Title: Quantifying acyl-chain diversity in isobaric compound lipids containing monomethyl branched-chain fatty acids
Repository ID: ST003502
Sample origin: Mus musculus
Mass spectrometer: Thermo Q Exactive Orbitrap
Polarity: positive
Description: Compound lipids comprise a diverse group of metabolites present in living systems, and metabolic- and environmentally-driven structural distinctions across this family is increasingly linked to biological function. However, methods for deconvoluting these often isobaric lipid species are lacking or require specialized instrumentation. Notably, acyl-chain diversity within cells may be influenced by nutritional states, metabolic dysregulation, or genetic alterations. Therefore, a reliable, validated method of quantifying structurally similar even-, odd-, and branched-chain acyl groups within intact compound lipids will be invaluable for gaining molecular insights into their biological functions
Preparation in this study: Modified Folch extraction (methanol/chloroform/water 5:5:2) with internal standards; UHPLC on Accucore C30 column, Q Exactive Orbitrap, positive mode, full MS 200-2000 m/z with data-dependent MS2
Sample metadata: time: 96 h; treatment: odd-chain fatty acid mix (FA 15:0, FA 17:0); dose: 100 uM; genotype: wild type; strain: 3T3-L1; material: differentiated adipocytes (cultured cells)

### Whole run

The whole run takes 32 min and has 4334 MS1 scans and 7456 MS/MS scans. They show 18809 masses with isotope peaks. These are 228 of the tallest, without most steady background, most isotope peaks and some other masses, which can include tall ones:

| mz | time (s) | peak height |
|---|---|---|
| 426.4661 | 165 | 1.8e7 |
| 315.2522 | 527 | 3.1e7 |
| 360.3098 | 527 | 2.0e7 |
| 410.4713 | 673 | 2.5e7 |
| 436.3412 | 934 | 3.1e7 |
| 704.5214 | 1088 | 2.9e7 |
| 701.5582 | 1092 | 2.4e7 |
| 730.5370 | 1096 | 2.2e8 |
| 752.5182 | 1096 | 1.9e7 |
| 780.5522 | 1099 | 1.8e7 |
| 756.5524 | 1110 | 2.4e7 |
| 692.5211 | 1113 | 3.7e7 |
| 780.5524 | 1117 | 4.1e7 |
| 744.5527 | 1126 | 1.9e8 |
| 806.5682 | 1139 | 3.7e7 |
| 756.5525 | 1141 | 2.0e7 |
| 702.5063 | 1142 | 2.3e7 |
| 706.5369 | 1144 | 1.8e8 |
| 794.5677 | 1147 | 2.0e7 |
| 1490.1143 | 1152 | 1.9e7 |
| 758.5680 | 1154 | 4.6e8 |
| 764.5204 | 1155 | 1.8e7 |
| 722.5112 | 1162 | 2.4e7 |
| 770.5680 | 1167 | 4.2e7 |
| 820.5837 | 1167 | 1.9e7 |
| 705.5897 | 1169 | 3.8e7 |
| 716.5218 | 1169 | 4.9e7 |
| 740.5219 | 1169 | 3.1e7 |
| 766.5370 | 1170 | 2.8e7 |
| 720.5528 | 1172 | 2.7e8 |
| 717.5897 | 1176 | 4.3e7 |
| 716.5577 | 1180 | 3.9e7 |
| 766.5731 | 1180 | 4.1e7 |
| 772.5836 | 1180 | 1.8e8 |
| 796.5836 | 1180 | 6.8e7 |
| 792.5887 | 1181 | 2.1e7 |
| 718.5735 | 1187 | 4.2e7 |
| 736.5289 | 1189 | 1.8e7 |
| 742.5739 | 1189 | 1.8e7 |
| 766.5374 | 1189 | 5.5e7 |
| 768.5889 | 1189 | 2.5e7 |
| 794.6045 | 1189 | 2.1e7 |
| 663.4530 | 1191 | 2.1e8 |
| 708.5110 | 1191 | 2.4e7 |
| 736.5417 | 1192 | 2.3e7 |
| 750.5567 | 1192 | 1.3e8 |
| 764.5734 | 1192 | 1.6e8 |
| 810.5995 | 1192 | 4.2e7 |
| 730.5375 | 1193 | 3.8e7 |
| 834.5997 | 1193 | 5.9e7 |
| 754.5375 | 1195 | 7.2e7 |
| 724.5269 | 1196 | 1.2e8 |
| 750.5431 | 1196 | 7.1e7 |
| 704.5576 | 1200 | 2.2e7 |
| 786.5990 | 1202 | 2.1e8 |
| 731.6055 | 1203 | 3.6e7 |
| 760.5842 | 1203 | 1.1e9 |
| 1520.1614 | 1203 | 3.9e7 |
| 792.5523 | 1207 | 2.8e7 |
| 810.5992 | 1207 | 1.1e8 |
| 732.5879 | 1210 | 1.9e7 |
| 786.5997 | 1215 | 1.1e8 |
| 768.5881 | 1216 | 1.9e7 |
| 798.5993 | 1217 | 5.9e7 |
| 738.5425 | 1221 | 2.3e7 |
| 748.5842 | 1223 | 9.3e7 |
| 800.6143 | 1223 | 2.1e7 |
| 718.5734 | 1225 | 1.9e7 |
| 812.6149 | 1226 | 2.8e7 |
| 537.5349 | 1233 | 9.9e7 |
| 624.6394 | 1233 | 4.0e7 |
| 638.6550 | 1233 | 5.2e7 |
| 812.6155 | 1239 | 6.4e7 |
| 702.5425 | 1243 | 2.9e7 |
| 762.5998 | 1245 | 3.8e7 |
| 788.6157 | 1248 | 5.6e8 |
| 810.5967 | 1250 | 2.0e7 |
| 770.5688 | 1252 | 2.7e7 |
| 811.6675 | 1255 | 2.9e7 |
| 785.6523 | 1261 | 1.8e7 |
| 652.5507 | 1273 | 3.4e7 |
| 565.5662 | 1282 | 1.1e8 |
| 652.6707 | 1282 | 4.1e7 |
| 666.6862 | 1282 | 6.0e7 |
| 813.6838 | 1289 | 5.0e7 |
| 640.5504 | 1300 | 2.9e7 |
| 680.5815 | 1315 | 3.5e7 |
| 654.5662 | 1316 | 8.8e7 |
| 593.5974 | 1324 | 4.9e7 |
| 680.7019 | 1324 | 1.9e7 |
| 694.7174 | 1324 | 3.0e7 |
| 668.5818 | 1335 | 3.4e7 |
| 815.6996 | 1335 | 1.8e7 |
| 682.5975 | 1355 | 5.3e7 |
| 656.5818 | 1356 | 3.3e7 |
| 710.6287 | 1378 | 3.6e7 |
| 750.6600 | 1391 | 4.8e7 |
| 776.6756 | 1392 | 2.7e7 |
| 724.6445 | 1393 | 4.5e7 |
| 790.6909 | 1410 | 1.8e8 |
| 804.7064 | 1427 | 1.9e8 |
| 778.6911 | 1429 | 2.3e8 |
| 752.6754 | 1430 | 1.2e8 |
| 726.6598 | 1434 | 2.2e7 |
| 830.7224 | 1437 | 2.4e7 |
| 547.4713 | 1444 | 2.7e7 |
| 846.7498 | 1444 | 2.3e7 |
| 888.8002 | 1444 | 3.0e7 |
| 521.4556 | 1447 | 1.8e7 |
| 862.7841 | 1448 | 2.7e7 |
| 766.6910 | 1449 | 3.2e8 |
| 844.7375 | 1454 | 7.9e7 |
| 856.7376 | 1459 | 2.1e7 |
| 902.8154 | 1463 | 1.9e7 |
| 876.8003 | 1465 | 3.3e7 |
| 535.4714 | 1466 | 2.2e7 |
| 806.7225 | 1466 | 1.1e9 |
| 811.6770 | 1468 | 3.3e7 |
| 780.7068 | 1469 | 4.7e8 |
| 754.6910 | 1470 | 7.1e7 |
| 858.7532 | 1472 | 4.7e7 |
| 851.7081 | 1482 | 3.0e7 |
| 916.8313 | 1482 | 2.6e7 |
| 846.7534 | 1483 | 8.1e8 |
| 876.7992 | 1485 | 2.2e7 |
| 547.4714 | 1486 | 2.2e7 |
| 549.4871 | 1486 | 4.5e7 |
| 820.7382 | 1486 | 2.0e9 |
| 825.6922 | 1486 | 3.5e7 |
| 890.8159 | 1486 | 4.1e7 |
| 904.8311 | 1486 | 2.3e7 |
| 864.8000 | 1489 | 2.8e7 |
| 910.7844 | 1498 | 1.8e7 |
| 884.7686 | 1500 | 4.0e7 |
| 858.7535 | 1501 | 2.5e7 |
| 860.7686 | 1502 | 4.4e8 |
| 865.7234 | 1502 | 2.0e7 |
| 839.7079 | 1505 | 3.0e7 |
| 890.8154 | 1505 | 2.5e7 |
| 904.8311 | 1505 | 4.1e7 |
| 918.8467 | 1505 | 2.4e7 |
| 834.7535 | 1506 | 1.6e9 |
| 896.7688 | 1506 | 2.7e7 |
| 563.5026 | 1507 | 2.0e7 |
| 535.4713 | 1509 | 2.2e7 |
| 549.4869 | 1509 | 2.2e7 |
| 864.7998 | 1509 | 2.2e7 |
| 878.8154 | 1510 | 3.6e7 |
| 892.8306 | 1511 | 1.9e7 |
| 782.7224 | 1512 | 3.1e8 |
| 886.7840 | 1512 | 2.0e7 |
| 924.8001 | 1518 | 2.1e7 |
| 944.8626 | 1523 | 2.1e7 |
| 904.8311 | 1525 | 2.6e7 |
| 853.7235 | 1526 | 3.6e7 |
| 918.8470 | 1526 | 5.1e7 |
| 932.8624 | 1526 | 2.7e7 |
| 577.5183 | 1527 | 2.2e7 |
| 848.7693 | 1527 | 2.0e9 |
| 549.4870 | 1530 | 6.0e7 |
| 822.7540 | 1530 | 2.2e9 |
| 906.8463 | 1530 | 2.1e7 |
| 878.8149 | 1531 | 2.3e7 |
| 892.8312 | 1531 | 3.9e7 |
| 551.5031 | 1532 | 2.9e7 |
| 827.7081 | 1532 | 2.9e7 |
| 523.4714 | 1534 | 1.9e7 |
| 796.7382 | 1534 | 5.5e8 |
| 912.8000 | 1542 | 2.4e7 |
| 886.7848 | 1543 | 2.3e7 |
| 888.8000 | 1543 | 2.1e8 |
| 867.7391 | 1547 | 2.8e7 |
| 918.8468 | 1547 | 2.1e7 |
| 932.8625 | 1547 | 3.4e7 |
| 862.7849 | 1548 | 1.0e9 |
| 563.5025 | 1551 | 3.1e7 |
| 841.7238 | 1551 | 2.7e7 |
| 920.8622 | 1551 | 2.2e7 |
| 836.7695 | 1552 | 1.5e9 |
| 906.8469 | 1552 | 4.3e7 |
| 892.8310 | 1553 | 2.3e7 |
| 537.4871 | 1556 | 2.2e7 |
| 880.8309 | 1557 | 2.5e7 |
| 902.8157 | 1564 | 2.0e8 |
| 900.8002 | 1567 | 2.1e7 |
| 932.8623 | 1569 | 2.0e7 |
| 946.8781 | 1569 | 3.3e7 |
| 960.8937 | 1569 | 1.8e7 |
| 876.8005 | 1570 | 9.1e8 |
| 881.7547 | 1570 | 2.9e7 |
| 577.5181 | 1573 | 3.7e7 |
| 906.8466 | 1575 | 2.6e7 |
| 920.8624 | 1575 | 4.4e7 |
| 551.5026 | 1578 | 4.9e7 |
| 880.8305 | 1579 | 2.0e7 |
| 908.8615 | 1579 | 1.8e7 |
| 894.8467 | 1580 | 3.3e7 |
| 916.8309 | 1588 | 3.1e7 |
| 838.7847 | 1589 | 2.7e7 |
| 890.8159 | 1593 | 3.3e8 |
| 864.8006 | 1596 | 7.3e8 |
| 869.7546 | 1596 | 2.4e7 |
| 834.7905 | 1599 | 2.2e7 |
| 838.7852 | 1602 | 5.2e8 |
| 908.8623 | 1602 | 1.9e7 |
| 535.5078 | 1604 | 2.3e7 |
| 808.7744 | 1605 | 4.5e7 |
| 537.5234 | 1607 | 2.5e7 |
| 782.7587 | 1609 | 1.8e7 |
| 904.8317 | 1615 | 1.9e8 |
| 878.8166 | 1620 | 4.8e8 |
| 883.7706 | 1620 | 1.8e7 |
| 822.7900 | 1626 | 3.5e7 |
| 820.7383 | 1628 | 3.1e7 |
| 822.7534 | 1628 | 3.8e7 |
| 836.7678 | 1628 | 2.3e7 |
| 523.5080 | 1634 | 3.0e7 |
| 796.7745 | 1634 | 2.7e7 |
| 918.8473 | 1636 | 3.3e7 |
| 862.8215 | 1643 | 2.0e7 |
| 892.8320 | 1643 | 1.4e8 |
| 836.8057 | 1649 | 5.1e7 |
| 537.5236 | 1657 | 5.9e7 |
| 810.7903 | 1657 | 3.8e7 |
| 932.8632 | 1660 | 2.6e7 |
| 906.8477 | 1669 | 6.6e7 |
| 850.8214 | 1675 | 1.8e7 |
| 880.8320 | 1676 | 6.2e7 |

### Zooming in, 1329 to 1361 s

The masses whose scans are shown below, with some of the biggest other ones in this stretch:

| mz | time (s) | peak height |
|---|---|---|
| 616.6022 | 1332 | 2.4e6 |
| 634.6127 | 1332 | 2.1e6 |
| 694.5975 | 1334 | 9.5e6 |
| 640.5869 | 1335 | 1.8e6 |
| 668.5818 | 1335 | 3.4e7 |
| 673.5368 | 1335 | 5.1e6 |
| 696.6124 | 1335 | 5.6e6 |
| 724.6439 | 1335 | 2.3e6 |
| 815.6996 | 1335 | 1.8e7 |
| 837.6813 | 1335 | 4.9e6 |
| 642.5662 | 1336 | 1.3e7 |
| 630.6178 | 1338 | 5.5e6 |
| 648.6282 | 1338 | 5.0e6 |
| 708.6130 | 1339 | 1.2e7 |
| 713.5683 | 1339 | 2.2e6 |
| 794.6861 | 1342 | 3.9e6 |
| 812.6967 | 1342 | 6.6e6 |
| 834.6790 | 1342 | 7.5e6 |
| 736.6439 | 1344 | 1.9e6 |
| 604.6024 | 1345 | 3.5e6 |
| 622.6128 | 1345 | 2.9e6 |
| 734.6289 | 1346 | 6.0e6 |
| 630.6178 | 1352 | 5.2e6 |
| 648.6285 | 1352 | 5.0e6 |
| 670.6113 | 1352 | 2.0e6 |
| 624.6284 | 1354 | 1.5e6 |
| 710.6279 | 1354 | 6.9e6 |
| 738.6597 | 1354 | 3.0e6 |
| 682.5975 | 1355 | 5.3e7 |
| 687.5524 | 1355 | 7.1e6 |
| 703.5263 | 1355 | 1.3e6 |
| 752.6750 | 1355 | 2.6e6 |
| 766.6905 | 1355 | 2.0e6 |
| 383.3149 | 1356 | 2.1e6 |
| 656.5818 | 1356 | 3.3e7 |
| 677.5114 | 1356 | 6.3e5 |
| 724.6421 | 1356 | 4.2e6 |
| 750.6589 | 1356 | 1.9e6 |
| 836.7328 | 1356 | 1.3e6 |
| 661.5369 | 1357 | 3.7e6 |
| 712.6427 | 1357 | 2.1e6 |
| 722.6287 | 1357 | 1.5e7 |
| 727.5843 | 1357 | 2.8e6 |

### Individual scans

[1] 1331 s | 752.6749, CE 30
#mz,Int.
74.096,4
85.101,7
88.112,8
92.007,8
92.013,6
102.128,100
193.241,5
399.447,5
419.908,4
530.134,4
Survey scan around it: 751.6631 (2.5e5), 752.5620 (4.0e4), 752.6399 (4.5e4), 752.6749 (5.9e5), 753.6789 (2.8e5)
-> Ion formula probably C46H90NO6+. A better scan would help confirm this.
Peak assignments:
  85.101 = C6H13+

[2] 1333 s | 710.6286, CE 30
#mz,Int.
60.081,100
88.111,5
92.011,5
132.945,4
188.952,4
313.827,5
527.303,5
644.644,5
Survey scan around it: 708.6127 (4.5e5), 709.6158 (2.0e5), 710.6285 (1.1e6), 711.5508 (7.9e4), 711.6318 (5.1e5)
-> Ion formula probably C43H84NO6+.

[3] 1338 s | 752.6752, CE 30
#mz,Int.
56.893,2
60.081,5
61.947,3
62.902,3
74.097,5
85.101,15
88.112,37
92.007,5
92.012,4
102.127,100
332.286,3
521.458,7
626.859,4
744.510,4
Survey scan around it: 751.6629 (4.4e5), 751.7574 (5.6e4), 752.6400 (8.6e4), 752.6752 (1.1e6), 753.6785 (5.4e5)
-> Ion formula probably C46H90NO6+. A better scan would help confirm this.
Peak assignments:
  85.101 = C6H13+

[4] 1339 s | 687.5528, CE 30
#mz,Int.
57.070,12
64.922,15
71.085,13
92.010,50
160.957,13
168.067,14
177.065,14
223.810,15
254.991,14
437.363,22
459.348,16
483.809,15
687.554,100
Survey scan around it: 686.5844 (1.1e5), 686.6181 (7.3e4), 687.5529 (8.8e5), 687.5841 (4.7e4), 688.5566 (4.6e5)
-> The ion is C41H76NaO6+. A better scan would help confirm this.

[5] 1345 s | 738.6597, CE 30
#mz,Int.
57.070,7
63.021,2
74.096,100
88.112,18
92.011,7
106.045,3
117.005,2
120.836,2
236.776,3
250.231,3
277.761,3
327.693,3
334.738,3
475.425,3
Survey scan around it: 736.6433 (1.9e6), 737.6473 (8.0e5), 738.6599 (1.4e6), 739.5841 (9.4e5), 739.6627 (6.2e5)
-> Ion formula probably C45H88NO6+.
Peak assignments:
  57.070 = C4H9+

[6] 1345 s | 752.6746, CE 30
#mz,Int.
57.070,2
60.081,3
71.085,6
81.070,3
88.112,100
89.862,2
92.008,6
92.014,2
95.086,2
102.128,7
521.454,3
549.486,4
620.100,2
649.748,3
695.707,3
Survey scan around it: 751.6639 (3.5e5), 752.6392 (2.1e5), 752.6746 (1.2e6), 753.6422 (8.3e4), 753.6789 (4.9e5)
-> Ion formula probably C46H90NO6+.
Peak assignments:
  71.085 = C5H11+
  549.486 = C35H65O4+

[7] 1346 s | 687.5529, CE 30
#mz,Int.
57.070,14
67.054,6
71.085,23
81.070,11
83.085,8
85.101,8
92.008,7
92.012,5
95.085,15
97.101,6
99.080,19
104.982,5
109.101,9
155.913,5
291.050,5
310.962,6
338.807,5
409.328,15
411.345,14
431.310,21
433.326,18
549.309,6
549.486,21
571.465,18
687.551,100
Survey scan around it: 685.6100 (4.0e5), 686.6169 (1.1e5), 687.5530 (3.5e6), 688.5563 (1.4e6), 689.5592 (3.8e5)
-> C41H76NaO6+; most likely C41H76O6 as [M+Na]+. No structure assigned.
Peak assignments:
  57.070 = C4H9+
  67.054 = C5H7+
  71.085 = C5H11+
  81.070 = C6H9+
  83.085 = C6H11+
  85.101 = C6H13+
  95.085 = C7H11+
  97.101 = C7H13+
  99.080 = C6H11O+
  104.982 = C2HO5+
  109.101 = C8H13+
  409.328 = C23H46NaO4+
  411.345 = C25H47O4+
  549.486 = C35H65O4+
  687.551 = C41H76NaO6+ precursor

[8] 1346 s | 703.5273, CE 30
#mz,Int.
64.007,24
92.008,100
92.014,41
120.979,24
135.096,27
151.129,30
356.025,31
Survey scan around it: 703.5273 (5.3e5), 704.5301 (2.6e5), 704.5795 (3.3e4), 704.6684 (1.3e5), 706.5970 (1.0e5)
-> Comes out with scan 7, and together they fit one molecule, C41H76O6, as [M+Na]+ there and [M+K]+ here. So this ion is probably C41H76KO6+.

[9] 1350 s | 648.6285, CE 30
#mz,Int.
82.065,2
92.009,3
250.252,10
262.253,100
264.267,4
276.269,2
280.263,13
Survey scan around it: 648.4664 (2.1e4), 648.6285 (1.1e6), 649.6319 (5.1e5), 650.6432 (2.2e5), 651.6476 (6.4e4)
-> A weak lead: Cer 42:2;O2, C42H81NO3, [M+H]+.
Peak assignments:
  250.252 = C17H32N+
  262.253 = C18H32N+
  280.263 = C18H34NO+

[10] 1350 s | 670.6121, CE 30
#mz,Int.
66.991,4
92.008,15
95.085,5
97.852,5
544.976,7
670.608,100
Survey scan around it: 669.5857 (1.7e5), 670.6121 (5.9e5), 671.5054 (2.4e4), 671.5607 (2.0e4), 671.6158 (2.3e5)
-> Appears at about the same time as scan 9, and the two masses fit one molecule, C42H81NO3, as [M+H]+ there and [M+Na]+ here. That would make the ion C42H81NNaO3+.

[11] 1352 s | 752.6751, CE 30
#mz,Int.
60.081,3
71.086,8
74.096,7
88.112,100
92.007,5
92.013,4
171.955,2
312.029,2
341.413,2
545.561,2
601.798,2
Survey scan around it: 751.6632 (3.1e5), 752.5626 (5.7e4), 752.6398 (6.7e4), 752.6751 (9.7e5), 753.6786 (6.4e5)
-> Ion formula probably C46H90NO6+.
Peak assignments:
  71.086 = C5H11+

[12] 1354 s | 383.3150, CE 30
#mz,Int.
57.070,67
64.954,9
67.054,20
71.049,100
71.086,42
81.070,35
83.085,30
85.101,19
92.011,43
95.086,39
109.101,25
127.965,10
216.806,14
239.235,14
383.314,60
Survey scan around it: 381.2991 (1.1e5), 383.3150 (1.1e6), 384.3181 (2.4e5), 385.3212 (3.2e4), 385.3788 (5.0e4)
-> The ion is C23H43O4+. Likely class: Glycerolipids. Possibly formed in the source.
Peak assignments:
  57.070 = C4H9+
  67.054 = C5H7+
  71.049 = C4H7O+
  71.086 = C5H11+
  81.070 = C6H9+
  83.085 = C6H11+
  85.101 = C6H13+
  95.086 = C7H11+
  109.101 = C8H13+
  383.314 = C23H43O4+ precursor

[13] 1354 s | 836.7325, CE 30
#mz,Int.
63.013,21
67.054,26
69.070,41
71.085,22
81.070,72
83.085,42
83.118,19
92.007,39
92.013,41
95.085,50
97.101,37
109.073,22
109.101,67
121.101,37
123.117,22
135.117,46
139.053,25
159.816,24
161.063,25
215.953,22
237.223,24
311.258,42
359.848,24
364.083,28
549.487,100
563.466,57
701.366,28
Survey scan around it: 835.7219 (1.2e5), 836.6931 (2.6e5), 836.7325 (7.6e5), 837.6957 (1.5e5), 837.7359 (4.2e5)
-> Ion formula probably C51H98NO7+.
Peak assignments:
  67.054 = C5H7+
  69.070 = C5H9+
  71.085 = C5H11+
  81.070 = C6H9+
  83.085 = C6H11+
  95.085 = C7H11+
  97.101 = C7H13+
  109.101 = C8H13+
  121.101 = C9H13+
  123.117 = C9H15+
  135.117 = C10H15+
  139.053 = C11H7+
  311.258 = C19H35O3+
  549.487 = C35H65O4+
  563.466 = C35H63O5+

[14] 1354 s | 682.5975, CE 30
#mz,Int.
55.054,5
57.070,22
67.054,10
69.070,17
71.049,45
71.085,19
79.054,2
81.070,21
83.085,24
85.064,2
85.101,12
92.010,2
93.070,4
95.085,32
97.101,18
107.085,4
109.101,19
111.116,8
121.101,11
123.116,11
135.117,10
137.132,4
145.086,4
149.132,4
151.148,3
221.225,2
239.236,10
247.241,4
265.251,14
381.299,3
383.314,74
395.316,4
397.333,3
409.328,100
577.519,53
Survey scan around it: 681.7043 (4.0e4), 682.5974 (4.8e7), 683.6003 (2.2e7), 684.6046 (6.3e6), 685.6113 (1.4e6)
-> Comes out with scan 7, and together they fit one molecule, C41H76O6, as [M+Na]+ there and [M+NH4]+ here. That would make the ion C41H80NO6+.
Peak assignments:
  55.054 = C4H7+
  57.070 = C4H9+
  67.054 = C5H7+
  69.070 = C5H9+
  71.049 = C4H7O+
  71.085 = C5H11+
  81.070 = C6H9+
  83.085 = C6H11+
  85.101 = C6H13+
  93.070 = C7H9+
  95.085 = C7H11+
  97.101 = C7H13+
  109.101 = C8H13+
  111.116 = C8H15+
  121.101 = C9H13+
  123.116 = C9H15+
  135.117 = C10H15+
  239.236 = C16H31O+
  265.251 = C18H33O+
  383.314 = C23H43O4+
  395.316 = C24H43O4+
  577.519 = C37H69O4+

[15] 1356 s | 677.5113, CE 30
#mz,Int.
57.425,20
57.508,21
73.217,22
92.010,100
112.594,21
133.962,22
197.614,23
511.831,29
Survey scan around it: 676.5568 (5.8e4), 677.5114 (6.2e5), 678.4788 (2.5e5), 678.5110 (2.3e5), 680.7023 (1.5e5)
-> The ion is C39H74KO6+. This ion alone may not settle the call. Much of the strong signal is not assigned to this ion.

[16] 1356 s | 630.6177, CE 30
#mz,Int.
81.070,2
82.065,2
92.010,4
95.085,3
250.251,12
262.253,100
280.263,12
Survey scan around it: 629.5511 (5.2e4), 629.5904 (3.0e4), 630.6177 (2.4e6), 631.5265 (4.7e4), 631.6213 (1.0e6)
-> The ion is C42H80NO2+.
Peak assignments:
  250.251 = C17H32N+
  262.253 = C18H32N+
  280.263 = C18H34NO+

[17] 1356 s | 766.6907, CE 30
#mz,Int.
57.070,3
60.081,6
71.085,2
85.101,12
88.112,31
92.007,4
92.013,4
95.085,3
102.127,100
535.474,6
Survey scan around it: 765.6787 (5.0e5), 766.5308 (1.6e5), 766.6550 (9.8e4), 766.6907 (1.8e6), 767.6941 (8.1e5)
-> Low-mass fragments fit 102.127 C6H16N+, 88.112 C5H14N+, 85.101 C6H13+, 60.081 C3H10N+.

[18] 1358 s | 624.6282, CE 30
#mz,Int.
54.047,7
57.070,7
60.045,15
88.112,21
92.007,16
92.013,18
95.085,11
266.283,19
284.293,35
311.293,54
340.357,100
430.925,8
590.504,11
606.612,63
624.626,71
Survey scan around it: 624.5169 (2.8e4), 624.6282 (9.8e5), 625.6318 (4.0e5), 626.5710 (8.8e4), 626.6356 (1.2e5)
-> [M+H]+ of Cer 40:0;O2, C40H81NO3.
Peak assignments:
  57.070 = C4H9+
  60.045 = C2H6NO+
  88.112 = C5H14N+
  95.085 = C7H11+
  266.283 = C18H36N+
  284.293 = C18H38NO+
  311.293 = C20H39O2+
  340.357 = C22H46NO+
  624.626 = C40H82NO3+ precursor

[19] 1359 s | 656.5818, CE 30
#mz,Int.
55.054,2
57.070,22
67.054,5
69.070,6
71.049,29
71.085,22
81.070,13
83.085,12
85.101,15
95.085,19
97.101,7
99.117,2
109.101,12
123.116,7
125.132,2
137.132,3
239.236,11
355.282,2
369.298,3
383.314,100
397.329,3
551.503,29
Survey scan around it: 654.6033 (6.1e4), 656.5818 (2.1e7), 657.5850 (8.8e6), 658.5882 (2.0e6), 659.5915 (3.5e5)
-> Comes out with scan 15, and together they fit one molecule, C39H74O6, as [M+K]+ there and [M+NH4]+ here. The ion is then C39H78NO6+.
Peak assignments:
  57.070 = C4H9+
  67.054 = C5H7+
  69.070 = C5H9+
  71.049 = C4H7O+
  71.085 = C5H11+
  81.070 = C6H9+
  83.085 = C6H11+
  85.101 = C6H13+
  95.085 = C7H11+
  97.101 = C7H13+
  109.101 = C8H13+
  123.116 = C9H15+
  239.236 = C16H31O+
  383.314 = C23H43O4+
  551.503 = C35H67O4+

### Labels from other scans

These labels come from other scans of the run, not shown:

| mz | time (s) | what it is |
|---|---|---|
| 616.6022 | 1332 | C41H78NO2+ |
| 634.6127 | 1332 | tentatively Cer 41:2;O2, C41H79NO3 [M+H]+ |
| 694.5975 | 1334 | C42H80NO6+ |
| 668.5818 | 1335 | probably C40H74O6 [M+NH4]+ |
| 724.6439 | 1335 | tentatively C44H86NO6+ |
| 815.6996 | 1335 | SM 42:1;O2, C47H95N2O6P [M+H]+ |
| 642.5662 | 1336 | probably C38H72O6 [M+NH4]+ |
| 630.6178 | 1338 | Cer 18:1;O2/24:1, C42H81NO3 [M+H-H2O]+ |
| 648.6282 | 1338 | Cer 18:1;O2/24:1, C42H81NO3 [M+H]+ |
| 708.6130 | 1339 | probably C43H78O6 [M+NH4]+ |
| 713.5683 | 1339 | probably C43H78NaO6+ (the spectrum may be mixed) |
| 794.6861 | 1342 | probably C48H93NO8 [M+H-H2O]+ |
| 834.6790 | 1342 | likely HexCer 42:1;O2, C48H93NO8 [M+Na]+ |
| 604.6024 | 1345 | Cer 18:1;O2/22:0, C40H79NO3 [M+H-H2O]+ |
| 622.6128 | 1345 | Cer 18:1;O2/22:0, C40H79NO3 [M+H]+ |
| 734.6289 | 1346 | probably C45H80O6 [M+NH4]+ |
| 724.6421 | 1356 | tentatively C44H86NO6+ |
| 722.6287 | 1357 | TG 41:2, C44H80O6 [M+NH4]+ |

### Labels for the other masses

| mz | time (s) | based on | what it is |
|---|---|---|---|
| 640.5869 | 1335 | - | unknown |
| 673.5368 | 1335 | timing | probably [M+Na]+ of the molecule that gives 668.5818 (C40H74O6) |
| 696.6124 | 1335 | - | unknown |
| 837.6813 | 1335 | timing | probably [M+Na]+ of the molecule that gives 815.6996 (SM 42:1;O2) |
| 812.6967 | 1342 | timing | probably [M+H]+ of the molecule that gives 834.6790 (likely HexCer 42:1;O2) |
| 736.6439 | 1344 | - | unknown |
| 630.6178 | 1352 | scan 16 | C42H80NO2+ |
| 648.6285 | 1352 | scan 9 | tentatively Cer 42:2;O2, C42H81NO3 [M+H]+ |
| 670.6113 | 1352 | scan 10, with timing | probably [M+Na]+ of the molecule that gives 648.6285 (tentatively Cer 42:2;O2) |
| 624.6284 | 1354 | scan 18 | Cer 40:0;O2, C40H81NO3 [M+H]+ |
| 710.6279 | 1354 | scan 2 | tentatively C43H84NO6+ |
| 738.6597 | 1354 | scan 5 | tentatively C45H88NO6+ |
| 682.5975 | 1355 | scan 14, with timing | probably [M+NH4]+ of the molecule that gives 687.5524 (C41H76O6) |
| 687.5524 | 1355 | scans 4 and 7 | probably C41H76O6 [M+Na]+ |
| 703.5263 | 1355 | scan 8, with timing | probably [M+K]+ of the molecule that gives 687.5524 (C41H76O6) |
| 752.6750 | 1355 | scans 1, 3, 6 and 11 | tentatively C46H90NO6+ |
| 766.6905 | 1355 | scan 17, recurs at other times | unknown (perhaps background, or a peak's tail) |
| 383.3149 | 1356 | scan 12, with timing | C23H43O4+, probably an in-source fragment of the molecule that gives 656.5818 (C39H74O6) |
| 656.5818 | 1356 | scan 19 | probably C39H74O6 [M+NH4]+ |
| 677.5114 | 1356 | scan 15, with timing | probably [M+K]+ of the molecule that gives 656.5818 (C39H74O6) |
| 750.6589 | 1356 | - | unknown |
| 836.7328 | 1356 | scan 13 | tentatively C51H98NO7+ |
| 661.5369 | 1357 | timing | probably [M+Na]+ of the molecule that gives 656.5818 (C39H74O6) |
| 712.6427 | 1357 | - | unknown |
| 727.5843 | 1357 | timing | probably [M+Na]+ of the molecule that gives 722.6287 (TG 41:2) |

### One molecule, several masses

- At 1335 s, 2 masses probably come from one molecule, SM 42:1;O2 (C47H95N2O6P): 815.6996 [M+H]+ and 837.6813 [M+Na]+.
- At 1335 s, 2 masses probably come from one molecule, C40H74O6: 668.5818 [M+NH4]+ and 673.5368 [M+Na]+.
- At 1342 s, 2 masses probably come from one molecule, likely HexCer 42:1;O2 (C48H93NO8): 834.6790 [M+Na]+ and 812.6967 [M+H]+.
- At 1352 s, 2 masses probably come from one molecule, tentatively Cer 42:2;O2 (C42H81NO3): 648.6285 [M+H]+ and 670.6113 [M+Na]+.
- At 1355 s, 3 masses probably come from one molecule, C41H76O6: 687.5524 [M+Na]+, 682.5975 [M+NH4]+ and 703.5263 [M+K]+.
- At 1356 s, 4 masses probably come from one molecule, C39H74O6: 656.5818 [M+NH4]+, 661.5369 [M+Na]+, 677.5114 [M+K]+ and 383.3149 fragment.
- At 1357 s, 2 masses probably come from one molecule, TG 41:2 (C44H80O6): 722.6287 [M+NH4]+ and 727.5843 [M+Na]+.